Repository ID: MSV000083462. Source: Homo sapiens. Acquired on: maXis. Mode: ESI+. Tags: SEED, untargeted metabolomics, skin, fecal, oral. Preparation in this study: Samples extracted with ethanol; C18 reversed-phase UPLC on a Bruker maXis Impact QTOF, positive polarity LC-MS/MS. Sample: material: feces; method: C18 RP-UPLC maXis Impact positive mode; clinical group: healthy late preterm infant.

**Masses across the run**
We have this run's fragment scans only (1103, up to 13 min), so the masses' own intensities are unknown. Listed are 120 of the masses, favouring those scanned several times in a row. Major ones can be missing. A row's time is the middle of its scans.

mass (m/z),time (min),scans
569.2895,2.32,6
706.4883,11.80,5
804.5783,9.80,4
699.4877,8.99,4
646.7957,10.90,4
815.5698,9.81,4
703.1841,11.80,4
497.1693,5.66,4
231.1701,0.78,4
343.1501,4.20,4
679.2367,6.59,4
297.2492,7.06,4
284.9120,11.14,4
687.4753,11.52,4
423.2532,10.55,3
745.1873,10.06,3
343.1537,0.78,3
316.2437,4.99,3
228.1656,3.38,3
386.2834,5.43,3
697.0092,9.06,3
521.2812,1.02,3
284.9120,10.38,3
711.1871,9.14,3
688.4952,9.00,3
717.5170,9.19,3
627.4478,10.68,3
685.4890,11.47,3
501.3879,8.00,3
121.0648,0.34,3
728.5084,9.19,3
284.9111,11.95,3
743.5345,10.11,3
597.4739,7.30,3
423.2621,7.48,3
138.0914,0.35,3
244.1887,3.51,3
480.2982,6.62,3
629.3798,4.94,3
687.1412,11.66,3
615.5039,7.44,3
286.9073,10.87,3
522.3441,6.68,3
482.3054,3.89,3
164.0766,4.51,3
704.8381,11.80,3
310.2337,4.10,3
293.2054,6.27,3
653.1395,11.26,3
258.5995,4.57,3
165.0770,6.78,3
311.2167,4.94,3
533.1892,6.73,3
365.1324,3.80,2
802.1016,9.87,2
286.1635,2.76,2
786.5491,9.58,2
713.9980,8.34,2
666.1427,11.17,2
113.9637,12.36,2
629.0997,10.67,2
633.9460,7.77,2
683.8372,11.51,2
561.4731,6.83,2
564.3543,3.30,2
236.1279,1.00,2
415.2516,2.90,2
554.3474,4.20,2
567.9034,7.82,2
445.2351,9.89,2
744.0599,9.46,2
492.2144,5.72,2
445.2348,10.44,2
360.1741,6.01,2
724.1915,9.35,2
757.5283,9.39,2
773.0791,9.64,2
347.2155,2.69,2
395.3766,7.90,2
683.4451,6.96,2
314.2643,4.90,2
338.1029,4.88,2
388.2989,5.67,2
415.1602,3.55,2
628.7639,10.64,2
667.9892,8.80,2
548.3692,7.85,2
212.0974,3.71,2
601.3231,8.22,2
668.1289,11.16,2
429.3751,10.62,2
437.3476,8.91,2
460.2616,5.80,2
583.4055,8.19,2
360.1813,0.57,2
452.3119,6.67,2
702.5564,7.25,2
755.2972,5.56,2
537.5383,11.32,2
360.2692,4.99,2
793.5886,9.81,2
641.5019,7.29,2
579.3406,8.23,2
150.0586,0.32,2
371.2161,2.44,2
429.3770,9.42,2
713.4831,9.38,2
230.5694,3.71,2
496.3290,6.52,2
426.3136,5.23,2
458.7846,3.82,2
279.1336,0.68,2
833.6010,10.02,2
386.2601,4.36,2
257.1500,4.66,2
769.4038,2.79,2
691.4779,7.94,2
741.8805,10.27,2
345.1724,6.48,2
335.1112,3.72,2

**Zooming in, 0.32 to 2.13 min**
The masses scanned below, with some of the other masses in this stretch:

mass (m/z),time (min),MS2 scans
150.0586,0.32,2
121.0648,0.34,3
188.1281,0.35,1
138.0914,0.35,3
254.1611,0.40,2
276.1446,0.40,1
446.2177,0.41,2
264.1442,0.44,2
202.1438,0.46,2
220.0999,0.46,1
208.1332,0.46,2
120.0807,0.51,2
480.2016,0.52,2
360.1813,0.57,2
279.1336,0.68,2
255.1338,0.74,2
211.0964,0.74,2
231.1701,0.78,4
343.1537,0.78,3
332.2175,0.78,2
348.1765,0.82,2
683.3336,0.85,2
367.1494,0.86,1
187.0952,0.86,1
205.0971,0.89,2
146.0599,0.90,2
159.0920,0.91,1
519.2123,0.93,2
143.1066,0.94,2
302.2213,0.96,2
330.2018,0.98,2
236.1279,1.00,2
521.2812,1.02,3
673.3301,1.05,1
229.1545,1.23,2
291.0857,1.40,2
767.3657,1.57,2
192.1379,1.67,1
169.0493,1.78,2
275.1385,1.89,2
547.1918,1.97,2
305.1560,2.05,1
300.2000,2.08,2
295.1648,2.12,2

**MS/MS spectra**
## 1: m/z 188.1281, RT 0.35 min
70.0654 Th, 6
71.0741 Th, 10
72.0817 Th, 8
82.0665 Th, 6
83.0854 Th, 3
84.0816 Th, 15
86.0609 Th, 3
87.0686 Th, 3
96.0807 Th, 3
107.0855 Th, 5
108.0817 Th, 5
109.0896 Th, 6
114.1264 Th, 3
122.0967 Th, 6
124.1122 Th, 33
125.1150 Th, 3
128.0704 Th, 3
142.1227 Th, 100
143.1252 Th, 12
Likely formula C9H17NO3 ([M+H]+, ion C9H18NO3+). (p = 0.95). Class: Carboxylic acids and derivatives.
Chance of each structure for C9H17NO3 [M+H]+: CC(=O)C(C)NC(C(=O)O)C(C)C (in silico): 0.15; CCC(=O)CNC(C(=O)O)C(C)C (in silico): 0.05; other: 0.80

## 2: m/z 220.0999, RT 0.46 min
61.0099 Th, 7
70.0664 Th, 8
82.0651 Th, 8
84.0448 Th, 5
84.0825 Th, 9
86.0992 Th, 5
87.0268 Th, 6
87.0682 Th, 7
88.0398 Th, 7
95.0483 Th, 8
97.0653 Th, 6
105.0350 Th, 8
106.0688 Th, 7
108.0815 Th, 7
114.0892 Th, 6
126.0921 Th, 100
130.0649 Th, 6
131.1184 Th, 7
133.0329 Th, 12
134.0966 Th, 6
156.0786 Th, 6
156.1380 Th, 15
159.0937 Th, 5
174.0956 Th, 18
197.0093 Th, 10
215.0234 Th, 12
Likely formula C9H17NO3S ([M+H]+, ion C9H18NO3S+). (p = 0.98) Class: Carboxylic acids and derivatives.

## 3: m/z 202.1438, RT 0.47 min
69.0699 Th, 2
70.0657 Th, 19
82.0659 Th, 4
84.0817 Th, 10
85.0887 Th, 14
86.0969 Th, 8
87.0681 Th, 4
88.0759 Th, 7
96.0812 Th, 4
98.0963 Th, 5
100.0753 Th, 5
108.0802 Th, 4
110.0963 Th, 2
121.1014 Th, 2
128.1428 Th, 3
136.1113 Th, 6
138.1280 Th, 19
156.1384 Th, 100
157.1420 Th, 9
Level 3: related to the [M+H]+ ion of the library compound, CC(C)CC(NCCCCCC(=O)O)C(=O)O, with -C2H4O (-44.0262 Da). That gives C10H19NO3 ([M+H]+). The link is tentative.

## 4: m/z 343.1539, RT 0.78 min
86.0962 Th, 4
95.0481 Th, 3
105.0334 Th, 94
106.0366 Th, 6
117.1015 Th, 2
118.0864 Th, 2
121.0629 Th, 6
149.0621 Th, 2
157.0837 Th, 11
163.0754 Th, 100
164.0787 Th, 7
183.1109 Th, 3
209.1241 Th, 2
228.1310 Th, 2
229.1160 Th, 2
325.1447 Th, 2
[M+H]+ of C20H22O5; best candidate, uncertain: Di(propylene glycol) dibenzoate, CC(COCC(C)OC(=O)c1ccccc1)OC(=O)c1ccccc1. (p = 0.60). Class: Benzene and substituted derivatives.
Chance of each structure for C20H22O5 [M+H]+: Di(propylene glycol) dibenzoate, CC(COCC(C)OC(=O)c1ccccc1)OC(=O)c1ccccc1: 0.60; 2-(2-benzoyloxypropoxy)propyl benzoate, CC(COC(=O)c1ccccc1)OCC(C)OC(=O)c1ccccc1: 0.11; 3-(3-benzoyloxypropoxy)propyl benzoate, O=C(OCCCOCCCOC(=O)c1ccccc1)c1ccccc1: 0.10; 2-(1-benzoyloxypropan-2-yloxy)propyl benzoate, CC(COC(=O)c1ccccc1)OC(C)COC(=O)c1ccccc1: 0.09; other: 0.10

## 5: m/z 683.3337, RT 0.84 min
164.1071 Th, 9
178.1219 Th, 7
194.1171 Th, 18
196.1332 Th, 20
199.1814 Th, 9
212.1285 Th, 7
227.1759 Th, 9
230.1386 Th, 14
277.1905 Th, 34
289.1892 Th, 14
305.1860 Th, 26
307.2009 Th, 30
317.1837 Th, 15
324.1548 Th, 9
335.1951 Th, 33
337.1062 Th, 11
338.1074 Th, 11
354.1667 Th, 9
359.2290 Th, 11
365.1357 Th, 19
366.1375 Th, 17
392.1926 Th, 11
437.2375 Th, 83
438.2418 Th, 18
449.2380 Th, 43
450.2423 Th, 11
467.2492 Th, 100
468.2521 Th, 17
Precursor loses C12H20O10 to 359.2290. Tentative formulas, best first: C40H47N2O8+ 0.11; C33H51N2O13+ 0.09.

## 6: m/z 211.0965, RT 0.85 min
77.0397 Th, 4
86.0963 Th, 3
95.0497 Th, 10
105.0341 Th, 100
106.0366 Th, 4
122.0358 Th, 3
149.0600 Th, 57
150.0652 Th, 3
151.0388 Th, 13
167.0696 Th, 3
[M+H]+ of C11H14O4, probably 2-(2-Hydroxyethoxy)ethyl benzoate, O=C(OCCOCCO)c1ccccc1. (p = 0.74). Class: Benzene and substituted derivatives.
Chance of each structure for C11H14O4 [M+H]+: 2-(2-Hydroxyethoxy)ethyl benzoate, O=C(OCCOCCO)c1ccccc1: 0.74; other: 0.26

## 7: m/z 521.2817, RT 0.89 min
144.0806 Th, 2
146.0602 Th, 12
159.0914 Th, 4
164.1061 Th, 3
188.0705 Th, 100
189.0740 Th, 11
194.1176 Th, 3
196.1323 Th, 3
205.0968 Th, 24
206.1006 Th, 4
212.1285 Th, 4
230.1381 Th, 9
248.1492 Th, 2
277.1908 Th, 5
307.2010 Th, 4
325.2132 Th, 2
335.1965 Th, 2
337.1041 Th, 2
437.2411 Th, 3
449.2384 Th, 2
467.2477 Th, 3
Likely formula C22H40N4O10 ([M+H]+, ion C22H41N4O10+). (p = 0.86) Class: Carboxylic acids and derivatives. A better scan would help confirm this.

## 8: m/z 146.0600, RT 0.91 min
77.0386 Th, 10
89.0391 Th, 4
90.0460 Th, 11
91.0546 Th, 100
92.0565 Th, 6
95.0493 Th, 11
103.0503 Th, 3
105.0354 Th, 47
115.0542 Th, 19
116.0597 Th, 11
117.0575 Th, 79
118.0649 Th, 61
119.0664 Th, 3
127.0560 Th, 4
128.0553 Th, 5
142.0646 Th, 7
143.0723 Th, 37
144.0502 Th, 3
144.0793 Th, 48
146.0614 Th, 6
Ion formula C9H8NO+; adduct and structure open. (p = 1.00) Class: Indoles and derivatives. Possibly formed in the source.

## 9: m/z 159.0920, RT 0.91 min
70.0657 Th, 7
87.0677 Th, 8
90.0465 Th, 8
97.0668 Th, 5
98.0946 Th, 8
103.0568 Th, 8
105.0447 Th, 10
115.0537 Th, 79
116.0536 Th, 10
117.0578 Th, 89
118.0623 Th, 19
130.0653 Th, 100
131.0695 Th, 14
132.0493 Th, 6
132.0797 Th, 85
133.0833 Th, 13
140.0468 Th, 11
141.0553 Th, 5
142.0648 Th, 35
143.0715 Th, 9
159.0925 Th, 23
Likely formula C10H10N2 ([M+H]+, ion C10H11N2+). (p = 0.94).
Chance of each structure for C10H10N2 [M+H]+: 1,2,3,4-tetrahydropyrrolo[2,3-b]indole, c1ccc2c3c([nH]c2c1)NCC3: 0.39; 3-(aziridin-2-yl)-1H-indole, c1ccc2c(C3CN3)c[nH]c2c1: 0.10; 2-(1H-indol-3-yl)ethanimine, N=CCc1c[nH]c2ccccc12: 0.06; other: 0.45

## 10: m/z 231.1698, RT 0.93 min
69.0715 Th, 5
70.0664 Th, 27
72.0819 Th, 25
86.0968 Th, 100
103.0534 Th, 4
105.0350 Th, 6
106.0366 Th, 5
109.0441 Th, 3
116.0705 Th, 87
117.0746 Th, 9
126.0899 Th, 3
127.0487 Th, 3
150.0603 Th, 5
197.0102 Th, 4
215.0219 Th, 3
Tentatively H-Ile-Val-OH, CCC(C)C(N)C(=O)NC(C(=O)O)C(C)C or a related isomer (C11H22N2O3, [M+H]+). (p = 0.58). Class: Carboxylic acids and derivatives.
Chance of each structure for C11H22N2O3 [M+H]+: H-Ile-Val-OH, CCC(C)C(N)C(=O)NC(C(=O)O)C(C)C: 0.11; Leucylvaline, CC(C)CC(N)C(=O)NC(C(=O)O)C(C)C: 0.09; other: 0.80

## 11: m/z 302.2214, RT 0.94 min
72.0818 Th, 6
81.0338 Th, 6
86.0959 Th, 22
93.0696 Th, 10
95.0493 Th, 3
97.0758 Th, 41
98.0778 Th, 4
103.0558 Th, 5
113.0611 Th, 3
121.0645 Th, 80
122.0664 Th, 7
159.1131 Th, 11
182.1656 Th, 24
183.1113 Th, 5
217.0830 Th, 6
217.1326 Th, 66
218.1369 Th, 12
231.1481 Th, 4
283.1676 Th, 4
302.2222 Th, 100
By mass alone: 86.0959 C5H12N+, 72.0818 C4H10N+. Tentative formulas, best first: C18H28N3O+ 0.64. The first would be C18H27N3O as [M+H]+.

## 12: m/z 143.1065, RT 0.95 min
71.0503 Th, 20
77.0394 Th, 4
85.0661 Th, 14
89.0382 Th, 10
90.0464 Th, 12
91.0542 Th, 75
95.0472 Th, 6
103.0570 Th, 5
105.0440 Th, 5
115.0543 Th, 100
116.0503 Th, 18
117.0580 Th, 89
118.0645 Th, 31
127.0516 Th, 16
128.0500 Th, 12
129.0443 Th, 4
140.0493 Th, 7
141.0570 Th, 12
Tentative composition C8H15O2+. Much of the strong signal is not assigned to this ion.

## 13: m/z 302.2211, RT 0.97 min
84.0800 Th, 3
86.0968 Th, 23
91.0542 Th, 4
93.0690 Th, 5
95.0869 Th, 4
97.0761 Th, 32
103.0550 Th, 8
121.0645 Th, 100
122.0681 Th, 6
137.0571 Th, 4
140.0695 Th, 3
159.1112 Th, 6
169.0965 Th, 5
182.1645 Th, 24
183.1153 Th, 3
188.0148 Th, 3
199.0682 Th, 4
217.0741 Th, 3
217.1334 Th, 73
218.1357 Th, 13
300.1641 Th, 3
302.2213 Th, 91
By mass alone: 86.0968 C5H12N+. Tentative formulas, best first: C18H28N3O+ 0.38.

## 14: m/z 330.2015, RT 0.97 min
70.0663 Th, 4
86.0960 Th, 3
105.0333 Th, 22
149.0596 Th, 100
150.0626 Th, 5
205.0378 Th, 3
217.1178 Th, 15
Tentative composition C15H28N3O5+. This ion alone may not settle the call. (p = 0.68)

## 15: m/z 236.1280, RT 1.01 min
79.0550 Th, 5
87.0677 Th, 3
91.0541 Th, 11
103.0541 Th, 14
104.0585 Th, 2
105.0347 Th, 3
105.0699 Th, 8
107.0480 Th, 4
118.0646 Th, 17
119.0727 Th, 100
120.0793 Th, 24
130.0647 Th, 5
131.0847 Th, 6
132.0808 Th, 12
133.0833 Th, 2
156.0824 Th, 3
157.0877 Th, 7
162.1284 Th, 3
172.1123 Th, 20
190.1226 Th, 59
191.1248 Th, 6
Likely formula C13H17NO3 ([M+H]+, ion C13H18NO3+). (p = 0.94). Class: Carboxylic acids and derivatives.
Chance of each structure for C13H17NO3 [M+H]+: CC(=O)C(C)NC(Cc1ccccc1)C(=O)O (in silico): 0.19; other: 0.81

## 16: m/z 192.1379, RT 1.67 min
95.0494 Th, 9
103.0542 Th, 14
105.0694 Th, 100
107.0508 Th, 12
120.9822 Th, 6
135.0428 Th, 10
Ion formula C12H18NO+; adduct and structure open. (p = 1.00)

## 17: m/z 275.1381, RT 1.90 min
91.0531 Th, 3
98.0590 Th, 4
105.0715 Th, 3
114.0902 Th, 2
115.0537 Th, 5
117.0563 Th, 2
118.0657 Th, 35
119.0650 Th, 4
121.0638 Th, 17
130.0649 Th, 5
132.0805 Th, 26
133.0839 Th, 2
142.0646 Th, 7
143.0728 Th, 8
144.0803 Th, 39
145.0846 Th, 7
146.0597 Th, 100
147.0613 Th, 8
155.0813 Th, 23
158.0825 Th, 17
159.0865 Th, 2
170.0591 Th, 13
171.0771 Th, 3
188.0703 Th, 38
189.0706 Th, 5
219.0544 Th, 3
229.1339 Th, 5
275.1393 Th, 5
Likely formula C15H18N2O3 ([M+H]+, ion C15H19N2O3+). (p = 0.94). Class: Carboxylic acids and derivatives.
Chance of each structure for C15H18N2O3 [M+H]+: C4:0 N-Acyl Tryptophan, CCCC(=O)NC(Cc1c[nH]c2ccccc12)C(=O)O (in silico): 0.07; 3-(1H-indol-3-yl)-2-(2-methylpropanamido)propanoic acid, CC(C)C(=O)NC(Cc1c[nH]c2ccccc12)C(=O)O: 0.05; other: 0.88

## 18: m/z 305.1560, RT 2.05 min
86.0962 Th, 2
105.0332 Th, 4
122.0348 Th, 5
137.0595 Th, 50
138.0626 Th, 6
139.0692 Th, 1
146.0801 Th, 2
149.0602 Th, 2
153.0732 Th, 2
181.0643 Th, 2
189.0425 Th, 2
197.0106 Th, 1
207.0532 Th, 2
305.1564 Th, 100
[M+Na]+ of C12H26O7, probably Hexaethylene glycol, OCCOCCOCCOCCOCCOCCO. This ion alone may not settle the call. (p = 0.79)

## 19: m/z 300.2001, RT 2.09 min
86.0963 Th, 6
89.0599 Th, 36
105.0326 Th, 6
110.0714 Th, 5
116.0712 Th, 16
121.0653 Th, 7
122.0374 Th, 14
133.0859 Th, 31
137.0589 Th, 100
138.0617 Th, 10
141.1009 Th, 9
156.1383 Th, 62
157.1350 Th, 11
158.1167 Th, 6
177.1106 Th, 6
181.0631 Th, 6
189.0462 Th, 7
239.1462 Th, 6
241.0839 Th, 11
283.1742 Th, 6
Appears at about the same time as scan 18, and together they fit one molecule, C12H26O7, as [M+Na]+ there and [M+NH4]+ here. So this ion is probably C12H30NO7+.

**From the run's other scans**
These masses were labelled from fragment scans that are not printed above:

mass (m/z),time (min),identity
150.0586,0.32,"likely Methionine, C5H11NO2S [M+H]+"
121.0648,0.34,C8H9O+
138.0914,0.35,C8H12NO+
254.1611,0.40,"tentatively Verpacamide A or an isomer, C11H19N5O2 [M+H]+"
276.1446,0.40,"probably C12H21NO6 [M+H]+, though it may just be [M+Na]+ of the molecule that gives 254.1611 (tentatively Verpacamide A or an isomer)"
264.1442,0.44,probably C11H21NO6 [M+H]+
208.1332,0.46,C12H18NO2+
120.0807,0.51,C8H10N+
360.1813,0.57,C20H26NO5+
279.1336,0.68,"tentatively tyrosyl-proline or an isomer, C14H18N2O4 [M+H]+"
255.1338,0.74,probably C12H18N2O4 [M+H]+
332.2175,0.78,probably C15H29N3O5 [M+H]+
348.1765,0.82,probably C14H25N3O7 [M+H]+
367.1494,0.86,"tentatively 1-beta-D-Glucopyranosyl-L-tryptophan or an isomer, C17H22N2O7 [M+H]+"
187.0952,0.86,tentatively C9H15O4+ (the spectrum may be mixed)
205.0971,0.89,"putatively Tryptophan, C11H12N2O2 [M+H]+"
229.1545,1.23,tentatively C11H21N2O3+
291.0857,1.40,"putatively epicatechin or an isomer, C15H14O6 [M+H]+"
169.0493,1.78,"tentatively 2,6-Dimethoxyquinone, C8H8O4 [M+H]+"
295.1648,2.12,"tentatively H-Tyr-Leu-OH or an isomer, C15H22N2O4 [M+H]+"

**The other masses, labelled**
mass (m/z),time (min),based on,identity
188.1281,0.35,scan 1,probably C9H17NO3 [M+H]+
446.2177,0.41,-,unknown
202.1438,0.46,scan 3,probably C10H19NO3 [M+H]+
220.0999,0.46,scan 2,probably C9H17NO3S [M+H]+
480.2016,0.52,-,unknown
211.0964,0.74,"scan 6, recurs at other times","likely 2-(2-Hydroxyethoxy)ethyl benzoate, C11H14O4 [M+H]+, usually a lab contaminant (perhaps background, or a peak's tail)"
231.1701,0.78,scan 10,"tentatively H-Ile-Val-OH or an isomer, C11H22N2O3 [M+H]+"
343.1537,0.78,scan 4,"tentatively Di(propylene glycol) dibenzoate, C20H22O5 [M+H]+, usually a lab contaminant"
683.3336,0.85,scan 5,unknown
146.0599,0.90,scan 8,C9H8NO+
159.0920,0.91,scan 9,probably C10H10N2 [M+H]+
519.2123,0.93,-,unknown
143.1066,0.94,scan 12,tentatively C8H15O2+ (the spectrum may be mixed)
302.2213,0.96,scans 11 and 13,unknown
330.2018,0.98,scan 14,tentatively C15H28N3O5+
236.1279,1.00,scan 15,probably C13H17NO3 [M+H]+
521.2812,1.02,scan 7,probably C22H40N4O10 [M+H]+
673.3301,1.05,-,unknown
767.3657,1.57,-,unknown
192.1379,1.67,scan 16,C12H18NO+
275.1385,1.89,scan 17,probably C15H18N2O3 [M+H]+
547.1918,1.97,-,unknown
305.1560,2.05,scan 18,"likely Hexaethylene glycol, C12H26O7 [M+Na]+, usually a lab contaminant"
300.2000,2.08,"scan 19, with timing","probably [M+NH4]+ of the molecule that gives 305.1560 (likely Hexaethylene glycol), usually a lab contaminant"

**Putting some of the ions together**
- At 2.05 min, 2 masses probably come from one molecule, likely Hexaethylene glycol (C12H26O7), usually a lab contaminant: 305.1560 [M+Na]+ and 300.2000 [M+NH4]+.